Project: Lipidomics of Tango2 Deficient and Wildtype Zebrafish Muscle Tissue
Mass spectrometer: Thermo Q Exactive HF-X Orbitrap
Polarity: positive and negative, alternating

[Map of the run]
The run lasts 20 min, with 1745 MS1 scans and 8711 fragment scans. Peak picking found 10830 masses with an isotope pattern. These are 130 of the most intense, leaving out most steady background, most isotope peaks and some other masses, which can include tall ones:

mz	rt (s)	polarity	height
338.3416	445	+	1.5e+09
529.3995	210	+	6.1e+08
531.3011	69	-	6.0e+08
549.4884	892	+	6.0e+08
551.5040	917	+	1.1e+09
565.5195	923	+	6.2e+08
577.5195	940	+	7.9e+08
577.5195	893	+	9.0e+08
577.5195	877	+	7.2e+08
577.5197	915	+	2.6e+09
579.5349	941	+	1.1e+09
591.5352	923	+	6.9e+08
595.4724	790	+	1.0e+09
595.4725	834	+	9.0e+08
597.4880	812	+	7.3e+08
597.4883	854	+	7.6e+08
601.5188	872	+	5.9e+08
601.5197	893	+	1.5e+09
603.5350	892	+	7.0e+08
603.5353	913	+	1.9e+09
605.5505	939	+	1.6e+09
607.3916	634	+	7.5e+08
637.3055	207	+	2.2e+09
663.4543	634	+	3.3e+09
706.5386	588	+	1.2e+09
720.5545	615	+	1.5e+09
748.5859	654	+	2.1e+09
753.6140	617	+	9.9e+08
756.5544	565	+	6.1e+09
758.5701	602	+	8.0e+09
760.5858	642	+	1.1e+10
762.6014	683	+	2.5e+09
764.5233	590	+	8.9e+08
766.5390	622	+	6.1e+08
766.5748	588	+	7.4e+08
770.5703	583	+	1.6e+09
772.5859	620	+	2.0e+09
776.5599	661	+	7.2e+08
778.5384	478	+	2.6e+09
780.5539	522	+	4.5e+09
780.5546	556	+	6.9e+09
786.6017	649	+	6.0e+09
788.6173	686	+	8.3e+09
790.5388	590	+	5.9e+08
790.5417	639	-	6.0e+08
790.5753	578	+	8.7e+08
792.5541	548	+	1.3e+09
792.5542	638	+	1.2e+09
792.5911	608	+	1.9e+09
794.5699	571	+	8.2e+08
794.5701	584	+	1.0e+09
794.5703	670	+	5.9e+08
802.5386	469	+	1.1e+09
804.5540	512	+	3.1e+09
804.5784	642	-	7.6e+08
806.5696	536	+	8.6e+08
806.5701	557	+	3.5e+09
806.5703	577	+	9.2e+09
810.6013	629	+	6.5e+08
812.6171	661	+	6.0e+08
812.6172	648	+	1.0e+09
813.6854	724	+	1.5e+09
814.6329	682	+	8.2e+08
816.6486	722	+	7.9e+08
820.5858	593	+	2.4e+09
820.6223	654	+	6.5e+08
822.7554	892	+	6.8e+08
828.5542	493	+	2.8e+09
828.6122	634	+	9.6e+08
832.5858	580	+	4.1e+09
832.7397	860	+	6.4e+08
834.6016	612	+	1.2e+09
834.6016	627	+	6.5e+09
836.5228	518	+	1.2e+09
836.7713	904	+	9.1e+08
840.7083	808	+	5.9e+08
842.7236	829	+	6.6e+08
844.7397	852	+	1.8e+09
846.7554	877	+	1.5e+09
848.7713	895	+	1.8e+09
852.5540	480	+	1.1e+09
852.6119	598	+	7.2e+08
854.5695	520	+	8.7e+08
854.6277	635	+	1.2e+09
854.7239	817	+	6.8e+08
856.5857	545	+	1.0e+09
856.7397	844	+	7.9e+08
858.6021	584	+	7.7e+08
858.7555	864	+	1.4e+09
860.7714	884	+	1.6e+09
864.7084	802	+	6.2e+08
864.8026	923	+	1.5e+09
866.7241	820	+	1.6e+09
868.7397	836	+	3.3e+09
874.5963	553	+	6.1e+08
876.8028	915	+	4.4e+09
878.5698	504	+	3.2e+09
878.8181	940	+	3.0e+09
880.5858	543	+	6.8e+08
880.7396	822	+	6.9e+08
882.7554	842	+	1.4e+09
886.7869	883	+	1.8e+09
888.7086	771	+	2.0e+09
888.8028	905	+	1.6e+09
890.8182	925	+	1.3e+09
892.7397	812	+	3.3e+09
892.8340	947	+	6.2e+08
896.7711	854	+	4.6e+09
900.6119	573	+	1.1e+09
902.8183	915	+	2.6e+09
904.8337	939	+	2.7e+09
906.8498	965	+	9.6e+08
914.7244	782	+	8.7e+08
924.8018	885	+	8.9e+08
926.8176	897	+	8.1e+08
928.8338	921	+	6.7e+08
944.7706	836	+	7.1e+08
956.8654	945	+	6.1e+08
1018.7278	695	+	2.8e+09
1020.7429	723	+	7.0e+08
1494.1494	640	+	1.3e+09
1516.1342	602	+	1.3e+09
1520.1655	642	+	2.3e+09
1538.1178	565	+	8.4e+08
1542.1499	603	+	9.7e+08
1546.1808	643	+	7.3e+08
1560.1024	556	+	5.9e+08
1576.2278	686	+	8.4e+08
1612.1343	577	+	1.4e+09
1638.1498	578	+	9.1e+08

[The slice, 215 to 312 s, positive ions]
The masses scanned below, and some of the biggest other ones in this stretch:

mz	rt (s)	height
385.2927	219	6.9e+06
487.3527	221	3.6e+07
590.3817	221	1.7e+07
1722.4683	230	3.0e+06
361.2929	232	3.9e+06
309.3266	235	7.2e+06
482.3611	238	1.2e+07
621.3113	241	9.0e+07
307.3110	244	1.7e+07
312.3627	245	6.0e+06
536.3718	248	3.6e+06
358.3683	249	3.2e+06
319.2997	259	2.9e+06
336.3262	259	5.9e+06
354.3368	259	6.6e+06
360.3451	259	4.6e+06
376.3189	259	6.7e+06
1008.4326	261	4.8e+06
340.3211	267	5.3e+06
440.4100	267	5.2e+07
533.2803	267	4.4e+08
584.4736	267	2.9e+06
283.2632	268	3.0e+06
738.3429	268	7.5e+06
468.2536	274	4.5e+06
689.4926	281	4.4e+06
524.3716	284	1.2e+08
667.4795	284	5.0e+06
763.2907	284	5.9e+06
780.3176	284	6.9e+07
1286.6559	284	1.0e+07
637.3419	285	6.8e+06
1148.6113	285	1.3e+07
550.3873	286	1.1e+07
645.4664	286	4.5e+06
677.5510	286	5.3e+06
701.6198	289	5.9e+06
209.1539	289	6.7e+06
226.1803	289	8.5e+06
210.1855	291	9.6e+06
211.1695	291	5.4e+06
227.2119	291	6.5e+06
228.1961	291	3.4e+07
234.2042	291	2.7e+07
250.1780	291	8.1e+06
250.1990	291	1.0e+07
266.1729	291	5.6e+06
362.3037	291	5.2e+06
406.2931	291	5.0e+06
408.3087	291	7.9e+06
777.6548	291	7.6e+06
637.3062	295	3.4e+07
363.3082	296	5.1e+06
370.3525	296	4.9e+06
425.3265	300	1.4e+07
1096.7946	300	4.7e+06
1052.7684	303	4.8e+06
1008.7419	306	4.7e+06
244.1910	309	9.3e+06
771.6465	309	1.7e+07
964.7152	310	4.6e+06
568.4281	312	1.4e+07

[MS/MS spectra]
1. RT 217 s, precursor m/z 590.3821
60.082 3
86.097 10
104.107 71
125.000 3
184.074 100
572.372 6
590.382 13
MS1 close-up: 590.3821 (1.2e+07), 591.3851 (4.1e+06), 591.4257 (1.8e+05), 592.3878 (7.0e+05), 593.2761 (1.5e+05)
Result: C30H57NO8P+; most likely C30H56NO8P as [M+H]+. No structure assigned. Estimated probability 0.97.
Chance of each structure for C30H56NO8P [M+H]+:
CCCCCc1oc(CCCCCCCCCCC(=O)OCC(O)COP(=O)([O-])OCC[N+](C)(C)C)c(C)c1C (in silico), p=14%
CCCCCc1oc(CCCCCCCCCCC(=O)OC(CO)COP(=O)([O-])OCC[N+](C)(C)C)c(C)c1C (in silico), p=6%
not listed, p=80%
Peaks:
m/z 86.097 C5H12N+
m/z 104.107 C5H14NO+
m/z 184.074 C5H15NO4P+
m/z 572.372 C30H55NO7P+
m/z 590.382 precursor

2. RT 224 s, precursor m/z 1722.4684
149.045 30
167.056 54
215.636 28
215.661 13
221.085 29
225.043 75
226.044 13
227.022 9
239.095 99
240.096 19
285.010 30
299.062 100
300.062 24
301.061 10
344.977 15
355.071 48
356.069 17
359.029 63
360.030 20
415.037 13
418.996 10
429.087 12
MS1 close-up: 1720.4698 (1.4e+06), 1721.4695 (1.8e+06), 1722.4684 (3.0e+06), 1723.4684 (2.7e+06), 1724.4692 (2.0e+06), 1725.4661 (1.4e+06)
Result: Likely siloxane background ion. Estimated probability 0.95.

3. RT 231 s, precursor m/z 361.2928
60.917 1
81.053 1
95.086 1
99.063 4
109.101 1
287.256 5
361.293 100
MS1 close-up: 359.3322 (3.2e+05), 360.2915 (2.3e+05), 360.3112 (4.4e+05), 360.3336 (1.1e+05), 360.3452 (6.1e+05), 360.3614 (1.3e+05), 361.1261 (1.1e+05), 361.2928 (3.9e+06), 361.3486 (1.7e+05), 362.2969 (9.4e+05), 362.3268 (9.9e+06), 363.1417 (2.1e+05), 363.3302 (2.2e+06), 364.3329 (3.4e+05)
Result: Small ions: 109.101 C8H13+, 95.086 C7H11+.

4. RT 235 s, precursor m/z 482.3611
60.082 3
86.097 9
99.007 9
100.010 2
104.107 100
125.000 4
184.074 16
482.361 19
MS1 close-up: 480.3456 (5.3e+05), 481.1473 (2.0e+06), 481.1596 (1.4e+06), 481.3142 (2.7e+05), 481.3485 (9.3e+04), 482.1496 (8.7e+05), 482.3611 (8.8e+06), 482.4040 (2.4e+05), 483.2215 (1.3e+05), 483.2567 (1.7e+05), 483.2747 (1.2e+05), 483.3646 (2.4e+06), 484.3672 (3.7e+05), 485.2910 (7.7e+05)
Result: C24H52NO6P, seen as [M+H]+: LPC O-16:0.
Peaks:
m/z 60.082 C3H10N+
m/z 86.097 C5H12N+
m/z 104.107 C5H14NO+
m/z 125.000 C2H6O4P+
m/z 184.074 C5H15NO4P+
m/z 482.361 precursor

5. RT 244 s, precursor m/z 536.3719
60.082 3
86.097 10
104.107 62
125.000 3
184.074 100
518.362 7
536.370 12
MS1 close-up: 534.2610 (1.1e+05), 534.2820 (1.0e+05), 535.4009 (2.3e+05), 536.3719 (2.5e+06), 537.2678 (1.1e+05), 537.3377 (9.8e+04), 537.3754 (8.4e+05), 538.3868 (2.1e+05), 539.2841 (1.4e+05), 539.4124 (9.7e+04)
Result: [M+H]+ of LPC 19:1, C27H54NO7P (rule-based lipid annotation).
Peaks:
m/z 86.097 C5H12N+
m/z 104.107 C5H14NO+
m/z 184.074 C5H15NO4P+
m/z 518.362 C27H53NO6P+
m/z 536.370 precursor

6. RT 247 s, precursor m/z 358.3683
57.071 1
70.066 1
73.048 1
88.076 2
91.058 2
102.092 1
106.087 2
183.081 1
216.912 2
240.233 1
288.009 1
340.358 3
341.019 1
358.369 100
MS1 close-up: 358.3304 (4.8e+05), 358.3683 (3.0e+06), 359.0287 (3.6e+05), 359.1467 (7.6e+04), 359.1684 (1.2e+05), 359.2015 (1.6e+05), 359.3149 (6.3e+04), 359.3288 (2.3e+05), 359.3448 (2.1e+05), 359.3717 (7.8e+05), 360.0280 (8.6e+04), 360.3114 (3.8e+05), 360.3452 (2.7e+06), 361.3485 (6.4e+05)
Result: Ion formula C22H48NO2+; adduct and structure open. Estimated probability 0.95.
Chance of each structure for C22H47NO2 [M+H]+:
Stearyldiethanolamine, CCCCCCCCCCCCCCCCCCN(CCO)CCO, p=30%
not listed, p=70%
Peaks:
m/z 57.071 C4H9+
m/z 70.066 C4H8N+
m/z 88.076 C4H10NO+
m/z 102.092 C5H12NO+
m/z 106.087 C4H12NO2+
m/z 340.358 C22H46NO+
m/z 358.369 precursor

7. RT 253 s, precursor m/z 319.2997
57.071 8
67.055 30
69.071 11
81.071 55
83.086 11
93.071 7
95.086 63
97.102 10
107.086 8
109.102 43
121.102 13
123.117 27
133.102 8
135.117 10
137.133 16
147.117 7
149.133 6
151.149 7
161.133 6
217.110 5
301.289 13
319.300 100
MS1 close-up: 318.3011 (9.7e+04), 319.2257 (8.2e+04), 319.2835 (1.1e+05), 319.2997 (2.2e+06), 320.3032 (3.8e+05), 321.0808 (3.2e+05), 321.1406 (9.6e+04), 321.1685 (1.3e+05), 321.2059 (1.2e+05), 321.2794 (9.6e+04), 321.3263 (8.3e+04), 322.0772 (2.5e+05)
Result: Ion formula C22H39O+; adduct and structure open. Estimated probability 1.00. Likely class: Fatty Acyls.
Peaks:
m/z 57.071 C4H9+
m/z 67.055 C5H7+
m/z 69.071 C5H9+
m/z 81.071 C6H9+
m/z 83.086 C6H11+
m/z 93.071 C7H9+
m/z 95.086 C7H11+
m/z 97.102 C7H13+
m/z 107.086 C8H11+
m/z 109.102 C8H13+
m/z 121.102 C9H13+
m/z 123.117 C9H15+
m/z 133.102 C10H13+
m/z 135.117 C10H15+
m/z 137.133 C10H17+
m/z 147.117 C11H15+
m/z 149.133 C11H17+
m/z 151.149 C11H19+
m/z 161.133 C12H17+
m/z 301.289 C22H37+
m/z 319.300 precursor

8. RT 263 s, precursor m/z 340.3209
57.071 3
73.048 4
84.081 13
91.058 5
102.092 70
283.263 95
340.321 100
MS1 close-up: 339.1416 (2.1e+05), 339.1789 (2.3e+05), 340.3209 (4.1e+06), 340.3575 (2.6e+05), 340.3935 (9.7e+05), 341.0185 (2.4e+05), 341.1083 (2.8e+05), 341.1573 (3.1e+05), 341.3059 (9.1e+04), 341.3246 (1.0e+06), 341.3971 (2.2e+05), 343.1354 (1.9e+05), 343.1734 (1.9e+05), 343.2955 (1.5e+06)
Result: Ion formula C21H42NO2+; adduct and structure open.

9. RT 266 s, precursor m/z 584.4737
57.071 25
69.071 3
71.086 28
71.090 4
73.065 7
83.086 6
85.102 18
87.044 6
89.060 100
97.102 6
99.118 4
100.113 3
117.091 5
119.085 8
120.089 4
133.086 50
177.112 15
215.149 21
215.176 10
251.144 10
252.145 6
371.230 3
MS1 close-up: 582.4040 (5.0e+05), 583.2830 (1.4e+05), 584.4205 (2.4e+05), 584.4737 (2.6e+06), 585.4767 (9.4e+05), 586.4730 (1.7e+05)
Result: Tentatively CCCCCCCCCCCCCCOCCOCCOCCOCCOCCOCCOCCOCCO or a related isomer (C30H62O9, [M+NH4]+). Estimated probability 0.58.
Peaks:
m/z 57.071 C4H9+
m/z 71.086 C5H11+
m/z 73.065 C4H9O+
m/z 83.086 C6H11+
m/z 85.102 C6H13+
m/z 87.044 C4H7O2+
m/z 89.060 C4H9O2+
m/z 97.102 C7H13+
m/z 117.091 C6H13O2+
m/z 119.085 C9H11+
m/z 133.086 C6H13O3+
m/z 177.112 C8H17O4+
m/z 252.145 C10H22NO6+

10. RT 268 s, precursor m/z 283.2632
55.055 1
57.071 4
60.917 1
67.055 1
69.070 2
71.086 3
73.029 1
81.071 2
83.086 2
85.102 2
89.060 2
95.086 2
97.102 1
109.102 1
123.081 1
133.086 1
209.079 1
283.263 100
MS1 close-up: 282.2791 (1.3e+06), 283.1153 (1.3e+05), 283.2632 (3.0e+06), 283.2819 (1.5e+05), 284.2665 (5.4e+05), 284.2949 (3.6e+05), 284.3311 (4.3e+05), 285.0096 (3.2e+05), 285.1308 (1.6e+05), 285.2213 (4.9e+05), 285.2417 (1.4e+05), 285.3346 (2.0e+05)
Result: Ion formula C18H35O2+; adduct and structure open. Estimated probability 1.00.
Chance of each structure for C18H36O3 [M+H-H2O]+:
2-Hydroxyethyl palmitate, CCCCCCCCCCCCCCCC(=O)OCCO, p=14%
not listed, p=86%
Peaks:
m/z 55.055 C4H7+
m/z 57.071 C4H9+
m/z 67.055 C5H7+
m/z 69.070 C5H9+
m/z 71.086 C5H11+
m/z 73.029 C3H5O2+
m/z 81.071 C6H9+
m/z 83.086 C6H11+
m/z 85.102 C6H13+
m/z 95.086 C7H11+
m/z 97.102 C7H13+
m/z 109.102 C8H13+
m/z 123.081 C8H11O+
m/z 283.263 precursor

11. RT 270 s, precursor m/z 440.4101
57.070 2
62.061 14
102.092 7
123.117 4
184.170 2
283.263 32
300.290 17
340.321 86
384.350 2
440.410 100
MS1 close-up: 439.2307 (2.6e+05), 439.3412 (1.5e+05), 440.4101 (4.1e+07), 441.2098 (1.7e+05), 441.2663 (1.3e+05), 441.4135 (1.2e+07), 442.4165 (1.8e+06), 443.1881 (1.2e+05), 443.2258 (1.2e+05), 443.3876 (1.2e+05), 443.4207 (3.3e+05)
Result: C27H54NO3+; most likely C27H53NO3 as [M+H]+. No structure assigned. Estimated probability 0.98. Likely class: Fatty Acyls.
Chance of each structure for C27H53NO3 [M+H]+:
CCCCCCCCCCCCCCCC(=O)OCCN1C(C)(C)CC(O)CC1(C)C (in silico), p=20%
not listed, p=80%
Peaks:
m/z 62.061 C2H8NO+
m/z 102.092 C5H12NO+
m/z 123.117 C9H15+
m/z 283.263 C18H35O2+
m/z 340.321 C21H42NO2+
m/z 440.410 precursor

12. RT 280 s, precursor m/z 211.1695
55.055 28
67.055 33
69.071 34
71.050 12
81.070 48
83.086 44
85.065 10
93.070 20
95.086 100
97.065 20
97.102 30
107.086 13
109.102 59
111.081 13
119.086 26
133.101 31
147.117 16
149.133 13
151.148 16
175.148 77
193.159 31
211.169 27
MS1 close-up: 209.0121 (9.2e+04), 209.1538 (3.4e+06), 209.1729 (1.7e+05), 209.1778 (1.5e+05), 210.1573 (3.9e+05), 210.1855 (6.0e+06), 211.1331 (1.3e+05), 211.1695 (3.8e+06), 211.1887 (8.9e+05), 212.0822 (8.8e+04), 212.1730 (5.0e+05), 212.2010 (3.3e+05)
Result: Ion formula C13H23O2+; adduct and structure open. Estimated probability 1.00.
Peaks:
m/z 55.055 C4H7+
m/z 67.055 C5H7+
m/z 69.071 C5H9+
m/z 71.050 C4H7O+
m/z 81.070 C6H9+
m/z 83.086 C6H11+
m/z 85.065 C5H9O+
m/z 93.070 C7H9+
m/z 95.086 C7H11+
m/z 97.065 C6H9O+
m/z 97.102 C7H13+
m/z 107.086 C8H11+
m/z 109.102 C8H13+
m/z 111.081 C7H11O+
m/z 133.101 C10H13+
m/z 147.117 C11H15+
m/z 149.133 C11H17+
m/z 151.148 C11H19+
m/z 175.148 C13H19+
m/z 193.159 C13H21O+
m/z 211.169 precursor

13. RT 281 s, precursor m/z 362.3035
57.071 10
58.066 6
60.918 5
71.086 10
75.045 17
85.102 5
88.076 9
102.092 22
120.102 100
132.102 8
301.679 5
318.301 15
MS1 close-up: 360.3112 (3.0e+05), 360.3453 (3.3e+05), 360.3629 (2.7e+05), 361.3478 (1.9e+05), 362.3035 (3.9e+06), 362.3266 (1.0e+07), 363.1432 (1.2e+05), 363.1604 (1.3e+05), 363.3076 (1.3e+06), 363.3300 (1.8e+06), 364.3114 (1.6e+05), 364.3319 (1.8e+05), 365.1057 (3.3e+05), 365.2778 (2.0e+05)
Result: Ion formula C21H41NNaO2+; adduct and structure open. This ion alone may not settle the call. Estimated probability 0.93.
Peaks:
m/z 57.071 C4H9+
m/z 58.066 C3H8N+
m/z 71.086 C5H11+
m/z 75.045 C3H7O2+
m/z 85.102 C6H13+
m/z 88.076 C4H10NO+
m/z 102.092 C5H12NO+
m/z 120.102 C5H14NO2+
m/z 132.102 C6H14NO2+

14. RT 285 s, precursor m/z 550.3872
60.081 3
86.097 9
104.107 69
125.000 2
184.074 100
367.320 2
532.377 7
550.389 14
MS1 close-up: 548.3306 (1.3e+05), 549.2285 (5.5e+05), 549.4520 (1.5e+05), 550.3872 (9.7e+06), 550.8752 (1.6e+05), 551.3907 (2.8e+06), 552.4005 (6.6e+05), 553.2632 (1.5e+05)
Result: lysophosphatidylcholine; LPC 20:1; C28H56NO7P; [M+H]+.
Peaks:
m/z 86.097 C5H12N+
m/z 104.107 C5H14NO+
m/z 184.074 C5H15NO4P+
m/z 550.389 precursor

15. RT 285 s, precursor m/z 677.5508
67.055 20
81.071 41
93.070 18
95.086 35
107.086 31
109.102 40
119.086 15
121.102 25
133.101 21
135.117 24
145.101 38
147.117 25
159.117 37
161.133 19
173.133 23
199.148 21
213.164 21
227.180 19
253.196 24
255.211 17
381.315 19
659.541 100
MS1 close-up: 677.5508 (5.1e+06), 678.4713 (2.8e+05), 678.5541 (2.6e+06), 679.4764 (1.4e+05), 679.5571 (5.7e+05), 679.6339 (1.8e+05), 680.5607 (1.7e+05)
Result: Best formula C45H72O4 as [M+H]+; not identified further.
Peaks:
m/z 67.055 C5H7+
m/z 81.071 C6H9+
m/z 93.070 C7H9+
m/z 95.086 C7H11+
m/z 107.086 C8H11+
m/z 109.102 C8H13+
m/z 119.086 C9H11+
m/z 121.102 C9H13+
m/z 133.101 C10H13+
m/z 135.117 C10H15+
m/z 145.101 C11H13+
m/z 147.117 C11H15+
m/z 159.117 C12H15+
m/z 161.133 C12H17+
m/z 173.133 C13H17+
m/z 199.148 C15H19+
m/z 213.164 C16H21+
m/z 227.180 C17H23+
m/z 253.196 C19H25+
m/z 255.211 C19H27+
m/z 659.541 C45H71O3+

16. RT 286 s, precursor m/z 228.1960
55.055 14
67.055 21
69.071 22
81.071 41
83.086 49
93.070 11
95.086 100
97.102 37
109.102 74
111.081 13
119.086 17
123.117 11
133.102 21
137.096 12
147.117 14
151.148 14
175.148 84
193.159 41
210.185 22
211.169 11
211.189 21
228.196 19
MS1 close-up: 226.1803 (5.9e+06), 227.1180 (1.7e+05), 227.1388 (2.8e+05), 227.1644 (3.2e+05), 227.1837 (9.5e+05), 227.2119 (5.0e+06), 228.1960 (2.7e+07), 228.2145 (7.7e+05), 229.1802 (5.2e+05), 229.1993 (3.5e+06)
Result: Ion formula C13H26NO2+; adduct and structure open. Estimated probability 1.00.
Peaks:
m/z 55.055 C4H7+
m/z 67.055 C5H7+
m/z 69.071 C5H9+
m/z 81.071 C6H9+
m/z 83.086 C6H11+
m/z 93.070 C7H9+
m/z 95.086 C7H11+
m/z 97.102 C7H13+
m/z 109.102 C8H13+
m/z 111.081 C7H11O+
m/z 119.086 C9H11+
m/z 123.117 C9H15+
m/z 133.102 C10H13+
m/z 147.117 C11H15+
m/z 151.148 C11H19+
m/z 175.148 C13H19+
m/z 193.159 C13H21O+
m/z 210.185 C13H24NO+
m/z 211.169 C13H23O2+
m/z 228.196 precursor

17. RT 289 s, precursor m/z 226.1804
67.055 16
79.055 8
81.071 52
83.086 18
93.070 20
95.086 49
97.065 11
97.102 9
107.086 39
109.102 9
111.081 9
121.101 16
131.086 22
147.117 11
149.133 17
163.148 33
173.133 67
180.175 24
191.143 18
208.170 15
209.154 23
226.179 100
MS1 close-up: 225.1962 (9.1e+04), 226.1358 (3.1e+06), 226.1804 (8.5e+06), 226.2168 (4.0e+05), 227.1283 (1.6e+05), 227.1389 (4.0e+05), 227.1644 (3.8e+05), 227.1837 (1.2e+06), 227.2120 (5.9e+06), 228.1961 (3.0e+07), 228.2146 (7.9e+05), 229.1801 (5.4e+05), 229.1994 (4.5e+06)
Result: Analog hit: Brassylic acid | O=C(O)CCCCCCCCCCCC(=O)O | [M+H-H2O]+ | delta -0.9840 | +HN -O. (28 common, 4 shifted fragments) Ion formula C13H24NO2+. Likely change: O replaced by NH (such as acid to amide). Treat the relationship as a lead only.
Peaks:
m/z 79.055 C6H7+
m/z 81.071 C6H9+
m/z 83.086 C6H11+
m/z 93.070 C7H9+
m/z 95.086 C7H11+
m/z 97.065 C6H9O+
m/z 97.102 C7H13+
m/z 107.086 C8H11+
m/z 109.102 C8H13+
m/z 111.081 C7H11O+
m/z 121.101 C9H13+
m/z 131.086 C10H11+
m/z 147.117 C11H15+
m/z 149.133 C11H17+
m/z 163.148 C12H19+
m/z 173.133 C13H17+
m/z 180.175 C12H22N+
m/z 191.143 C13H19O+
m/z 208.170 C13H22NO+
m/z 209.154 C13H21O2+
m/z 226.179 precursor

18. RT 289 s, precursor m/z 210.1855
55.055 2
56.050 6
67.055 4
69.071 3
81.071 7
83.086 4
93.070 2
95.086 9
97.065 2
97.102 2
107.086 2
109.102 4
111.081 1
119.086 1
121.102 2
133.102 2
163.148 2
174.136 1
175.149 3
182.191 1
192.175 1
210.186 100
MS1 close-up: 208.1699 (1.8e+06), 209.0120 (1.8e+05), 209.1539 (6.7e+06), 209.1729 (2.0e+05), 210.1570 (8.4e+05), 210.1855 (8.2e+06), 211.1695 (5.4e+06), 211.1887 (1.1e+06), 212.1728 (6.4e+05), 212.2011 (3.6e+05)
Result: Appears at about the same time as scan 16, and together they fit one molecule, C13H25NO2, as [M+H]+ there and [M+H-H2O]+ here. So this ion is probably C13H24NO+.
Peaks:
m/z 55.055 C4H7+
m/z 56.050 C3H6N+
m/z 67.055 C5H7+
m/z 69.071 C5H9+
m/z 81.071 C6H9+
m/z 83.086 C6H11+
m/z 93.070 C7H9+
m/z 95.086 C7H11+
m/z 97.065 C6H9O+
m/z 97.102 C7H13+
m/z 107.086 C8H11+
m/z 109.102 C8H13+
m/z 111.081 C7H11O+
m/z 121.102 C9H13+
m/z 133.102 C10H13+
m/z 163.148 C12H19+
m/z 175.149 C13H19+
m/z 182.191 C12H24N+
m/z 192.175 C13H22N+
m/z 210.186 precursor

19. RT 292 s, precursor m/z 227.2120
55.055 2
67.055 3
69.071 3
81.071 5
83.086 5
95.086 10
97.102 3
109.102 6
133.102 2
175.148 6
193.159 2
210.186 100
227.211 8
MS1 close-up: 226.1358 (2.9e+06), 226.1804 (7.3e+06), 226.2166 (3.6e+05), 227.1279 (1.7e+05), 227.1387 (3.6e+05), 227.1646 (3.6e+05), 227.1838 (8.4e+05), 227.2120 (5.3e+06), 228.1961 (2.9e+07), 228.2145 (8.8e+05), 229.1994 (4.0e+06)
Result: Ion formula C13H27N2O+; adduct and structure open. Estimated probability 0.95.
Peaks:
m/z 81.071 C6H9+
m/z 83.086 C6H11+
m/z 95.086 C7H11+
m/z 109.102 C8H13+
m/z 210.186 C13H24NO+
m/z 227.211 precursor

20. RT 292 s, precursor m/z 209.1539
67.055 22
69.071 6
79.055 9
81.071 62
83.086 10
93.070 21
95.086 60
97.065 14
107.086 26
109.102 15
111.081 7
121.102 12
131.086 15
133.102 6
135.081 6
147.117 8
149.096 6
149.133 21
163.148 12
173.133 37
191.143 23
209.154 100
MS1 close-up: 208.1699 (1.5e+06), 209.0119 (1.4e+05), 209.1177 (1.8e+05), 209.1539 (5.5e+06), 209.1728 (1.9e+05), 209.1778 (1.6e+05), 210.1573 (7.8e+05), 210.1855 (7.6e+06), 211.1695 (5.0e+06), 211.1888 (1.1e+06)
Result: Comes out with scan 17, whose fragments include this mass, so it may be a piece broken off in the ion source. Going by this scan only: Ion formula C13H21O2+; adduct and structure open. Estimated probability 1.00.
Peaks:
m/z 67.055 C5H7+
m/z 69.071 C5H9+
m/z 79.055 C6H7+
m/z 81.071 C6H9+
m/z 83.086 C6H11+
m/z 93.070 C7H9+
m/z 95.086 C7H11+
m/z 97.065 C6H9O+
m/z 107.086 C8H11+
m/z 109.102 C8H13+
m/z 111.081 C7H11O+
m/z 121.102 C9H13+
m/z 131.086 C10H11+
m/z 133.102 C10H13+
m/z 135.081 C9H11O+
m/z 147.117 C11H15+
m/z 149.096 C10H13O+
m/z 149.133 C11H17+
m/z 163.148 C12H19+
m/z 173.133 C13H17+
m/z 191.143 C13H19O+
m/z 209.154 precursor

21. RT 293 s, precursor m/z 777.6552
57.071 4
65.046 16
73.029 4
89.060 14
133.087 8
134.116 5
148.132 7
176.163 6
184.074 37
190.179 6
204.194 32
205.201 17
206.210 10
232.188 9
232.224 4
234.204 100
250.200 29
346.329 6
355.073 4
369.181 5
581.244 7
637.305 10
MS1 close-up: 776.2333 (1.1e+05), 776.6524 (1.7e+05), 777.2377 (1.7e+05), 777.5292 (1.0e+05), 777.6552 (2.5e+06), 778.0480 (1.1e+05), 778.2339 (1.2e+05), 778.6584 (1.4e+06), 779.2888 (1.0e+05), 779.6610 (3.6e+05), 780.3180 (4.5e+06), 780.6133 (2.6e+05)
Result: Small ions: 133.087 C6H13O3+, 89.060 C4H9O2+.

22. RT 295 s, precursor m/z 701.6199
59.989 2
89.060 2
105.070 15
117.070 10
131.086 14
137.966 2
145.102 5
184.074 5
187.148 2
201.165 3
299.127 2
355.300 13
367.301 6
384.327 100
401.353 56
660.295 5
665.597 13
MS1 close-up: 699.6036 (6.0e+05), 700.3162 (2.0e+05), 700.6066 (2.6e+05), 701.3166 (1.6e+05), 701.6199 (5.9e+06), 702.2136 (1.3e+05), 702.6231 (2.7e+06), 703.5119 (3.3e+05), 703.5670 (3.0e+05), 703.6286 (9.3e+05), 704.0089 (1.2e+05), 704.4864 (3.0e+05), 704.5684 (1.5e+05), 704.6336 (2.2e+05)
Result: Best ion formula, uncertain: C44H81N2O4+. Estimated probability 0.67. Likely class: Fatty Acyls.
Chance of each structure for C44H80N2O4 [M+H]+:
CCCCCCC(O)CCCCCCCCCCC(=O)NCc1cccc(CNC(=O)CCCCCCCCCCC(O)CCCCCC)c1, p=43%
not listed, p=57%
Peaks:
m/z 105.070 C8H9+
m/z 117.070 C9H9+
m/z 131.086 C10H11+
m/z 145.102 C11H13+
m/z 355.300 C25H39O+
m/z 367.301 C26H39O+
m/z 384.327 C26H42NO+
m/z 401.353 C26H45N2O+

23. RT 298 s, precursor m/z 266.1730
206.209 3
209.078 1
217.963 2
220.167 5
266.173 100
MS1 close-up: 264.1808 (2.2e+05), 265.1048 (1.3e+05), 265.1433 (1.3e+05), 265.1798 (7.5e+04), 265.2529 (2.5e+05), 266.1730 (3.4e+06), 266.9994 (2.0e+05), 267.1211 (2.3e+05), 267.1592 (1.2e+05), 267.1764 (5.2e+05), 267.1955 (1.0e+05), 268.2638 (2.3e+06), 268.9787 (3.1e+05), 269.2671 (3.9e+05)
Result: Best ion formula, uncertain: C13H25NNaO3+.

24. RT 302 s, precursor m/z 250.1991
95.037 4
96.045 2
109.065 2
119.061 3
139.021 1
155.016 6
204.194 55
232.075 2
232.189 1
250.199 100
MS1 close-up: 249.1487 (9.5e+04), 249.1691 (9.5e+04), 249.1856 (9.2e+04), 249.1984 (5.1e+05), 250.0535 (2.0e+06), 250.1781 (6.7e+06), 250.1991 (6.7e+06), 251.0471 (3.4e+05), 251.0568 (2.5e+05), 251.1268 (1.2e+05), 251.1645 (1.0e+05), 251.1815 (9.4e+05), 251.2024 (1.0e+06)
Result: Mass differences fit CH2O2 to 204.194. The spectrum may be mixed.

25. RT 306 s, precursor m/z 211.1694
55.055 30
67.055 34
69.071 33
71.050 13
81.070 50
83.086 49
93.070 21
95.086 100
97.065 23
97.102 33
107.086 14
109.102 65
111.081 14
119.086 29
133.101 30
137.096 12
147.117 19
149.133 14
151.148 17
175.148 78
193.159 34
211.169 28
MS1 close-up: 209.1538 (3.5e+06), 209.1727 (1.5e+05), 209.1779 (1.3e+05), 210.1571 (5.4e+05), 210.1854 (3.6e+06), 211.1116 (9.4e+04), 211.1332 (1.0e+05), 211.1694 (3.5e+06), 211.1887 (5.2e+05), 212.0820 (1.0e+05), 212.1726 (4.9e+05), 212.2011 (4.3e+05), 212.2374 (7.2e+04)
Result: This mass peaks at the same time as that of scan 16, and the two masses fit one molecule, C13H25NO2, as [M+H]+ there and [M+H-NH3]+ here. The ion is then C13H23O2+.
Peaks:
m/z 55.055 C4H7+
m/z 67.055 C5H7+
m/z 69.071 C5H9+
m/z 71.050 C4H7O+
m/z 81.070 C6H9+
m/z 83.086 C6H11+
m/z 93.070 C7H9+
m/z 95.086 C7H11+
m/z 97.065 C6H9O+
m/z 97.102 C7H13+
m/z 107.086 C8H11+
m/z 109.102 C8H13+
m/z 111.081 C7H11O+
m/z 133.101 C10H13+
m/z 137.096 C9H13O+
m/z 147.117 C11H15+
m/z 149.133 C11H17+
m/z 151.148 C11H19+
m/z 175.148 C13H19+
m/z 193.159 C13H21O+
m/z 211.169 precursor

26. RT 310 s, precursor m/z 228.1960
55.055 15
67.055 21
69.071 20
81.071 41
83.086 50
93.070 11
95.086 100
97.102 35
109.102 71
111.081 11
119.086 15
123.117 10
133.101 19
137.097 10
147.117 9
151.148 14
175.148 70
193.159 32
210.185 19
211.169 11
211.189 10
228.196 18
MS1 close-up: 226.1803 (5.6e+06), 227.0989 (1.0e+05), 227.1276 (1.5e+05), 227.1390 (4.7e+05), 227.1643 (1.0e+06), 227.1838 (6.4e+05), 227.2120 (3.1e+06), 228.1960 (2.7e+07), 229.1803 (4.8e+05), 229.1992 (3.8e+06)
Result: Ion formula C13H26NO2+; adduct and structure open. Estimated probability 1.00.
Peaks:
m/z 55.055 C4H7+
m/z 67.055 C5H7+
m/z 69.071 C5H9+
m/z 81.071 C6H9+
m/z 83.086 C6H11+
m/z 93.070 C7H9+
m/z 95.086 C7H11+
m/z 97.102 C7H13+
m/z 109.102 C8H13+
m/z 111.081 C7H11O+
m/z 119.086 C9H11+
m/z 123.117 C9H15+
m/z 133.101 C10H13+
m/z 147.117 C11H15+
m/z 151.148 C11H19+
m/z 175.148 C13H19+
m/z 193.159 C13H21O+
m/z 210.185 C13H24NO+
m/z 228.196 precursor

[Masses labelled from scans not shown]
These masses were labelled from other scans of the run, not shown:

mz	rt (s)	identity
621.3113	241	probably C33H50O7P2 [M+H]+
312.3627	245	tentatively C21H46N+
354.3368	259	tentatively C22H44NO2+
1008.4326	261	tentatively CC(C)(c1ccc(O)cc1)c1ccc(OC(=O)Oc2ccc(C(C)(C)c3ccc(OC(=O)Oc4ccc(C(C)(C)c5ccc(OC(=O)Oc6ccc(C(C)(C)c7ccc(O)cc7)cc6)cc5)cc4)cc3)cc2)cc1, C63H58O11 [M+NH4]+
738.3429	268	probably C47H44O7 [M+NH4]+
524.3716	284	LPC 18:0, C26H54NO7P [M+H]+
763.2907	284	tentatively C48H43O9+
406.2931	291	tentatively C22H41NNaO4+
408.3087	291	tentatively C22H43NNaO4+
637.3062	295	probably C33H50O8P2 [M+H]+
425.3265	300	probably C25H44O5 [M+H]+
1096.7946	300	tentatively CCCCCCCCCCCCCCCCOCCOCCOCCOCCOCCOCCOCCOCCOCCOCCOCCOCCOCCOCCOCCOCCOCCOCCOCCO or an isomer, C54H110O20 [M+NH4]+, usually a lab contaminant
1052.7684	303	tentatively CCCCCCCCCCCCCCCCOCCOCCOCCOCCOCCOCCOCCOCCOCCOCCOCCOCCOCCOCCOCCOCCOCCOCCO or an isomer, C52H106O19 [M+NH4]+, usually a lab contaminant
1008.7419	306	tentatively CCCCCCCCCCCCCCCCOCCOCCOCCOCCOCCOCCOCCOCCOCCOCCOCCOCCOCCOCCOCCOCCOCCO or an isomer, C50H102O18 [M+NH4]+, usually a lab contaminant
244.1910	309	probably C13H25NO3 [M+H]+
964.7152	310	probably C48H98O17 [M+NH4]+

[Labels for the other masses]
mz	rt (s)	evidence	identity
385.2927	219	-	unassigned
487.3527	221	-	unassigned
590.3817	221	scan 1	probably C30H56NO8P [M+H]+
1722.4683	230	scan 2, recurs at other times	probably a siloxane background ion (perhaps background, or a peak's tail)
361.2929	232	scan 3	unassigned
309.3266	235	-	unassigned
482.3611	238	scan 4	putatively LPC O-16:0, C24H52NO6P [M+H]+
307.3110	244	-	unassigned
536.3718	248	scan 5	LPC 19:1, C27H54NO7P [M+H]+
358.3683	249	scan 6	C22H48NO2+
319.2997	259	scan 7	C22H39O+
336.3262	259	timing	probably [M+H-H2O]+ of the molecule that gives 354.3368 (tentatively C22H43NO2)
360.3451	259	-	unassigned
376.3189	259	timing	probably [M+Na]+ of the molecule that gives 354.3368 (tentatively C22H43NO2)
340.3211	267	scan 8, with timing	C21H42NO2+, probably an in-source fragment of the molecule that gives 440.4100 (C27H53NO3)
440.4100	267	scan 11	probably C27H53NO3 [M+H]+
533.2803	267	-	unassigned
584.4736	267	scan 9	tentatively CCCCCCCCCCCCCCOCCOCCOCCOCCOCCOCCOCCOCCO or an isomer, C30H62O9 [M+NH4]+, usually a lab contaminant
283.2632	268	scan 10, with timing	C18H35O2+, probably an in-source fragment of the molecule that gives 440.4100 (C27H53NO3)
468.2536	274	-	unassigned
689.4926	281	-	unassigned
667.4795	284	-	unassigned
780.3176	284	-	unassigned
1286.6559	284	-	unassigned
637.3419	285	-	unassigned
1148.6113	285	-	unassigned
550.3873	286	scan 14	LPC 20:1, C28H56NO7P [M+H]+
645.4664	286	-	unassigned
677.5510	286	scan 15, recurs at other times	probably C45H72O4 [M+H]+ (perhaps background, or a peak's tail)
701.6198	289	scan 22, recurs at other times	tentatively C44H81N2O4+ (perhaps background, or a peak's tail)
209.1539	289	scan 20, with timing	C13H21O2+, probably an in-source fragment of the molecule that gives 226.1803 (C13H24NO2+)
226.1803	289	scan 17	C13H24NO2+
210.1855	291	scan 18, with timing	probably [M+H-H2O]+ of the molecule that gives 228.1961 (C13H25NO2)
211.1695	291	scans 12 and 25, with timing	probably [M+H-NH3]+ of the molecule that gives 228.1961 (C13H25NO2)
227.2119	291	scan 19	C13H27N2O+
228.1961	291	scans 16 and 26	C13H26NO2+, which with 250.1780, 210.1855 and 211.1695 fits [M+H]+ of C13H25NO2
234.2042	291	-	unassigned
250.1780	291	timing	probably [M+Na]+ of the molecule that gives 228.1961 (C13H25NO2)
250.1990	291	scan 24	unassigned
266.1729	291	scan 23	tentatively C13H25NNaO3+
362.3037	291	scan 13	probably C21H41NNaO2+
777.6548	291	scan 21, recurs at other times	unassigned (perhaps background, or a peak's tail)
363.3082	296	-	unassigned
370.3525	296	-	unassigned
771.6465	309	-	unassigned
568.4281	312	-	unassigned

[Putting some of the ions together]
- At 259 s, 3 masses probably come from one molecule, C22H43NO2: 354.3368 [M+H]+, 376.3189 [M+Na]+ and 336.3262 [M+H-H2O]+.
- At 267 s, 3 masses probably come from one molecule, C27H53NO3: 440.4100 [M+H]+, 283.2632 fragment and 340.3211 fragment.
- At 291 s, 4 masses probably come from one molecule, C13H25NO2: 228.1961 [M+H]+, 250.1780 [M+Na]+, 210.1855 [M+H-H2O]+ and 211.1695 [M+H-NH3]+.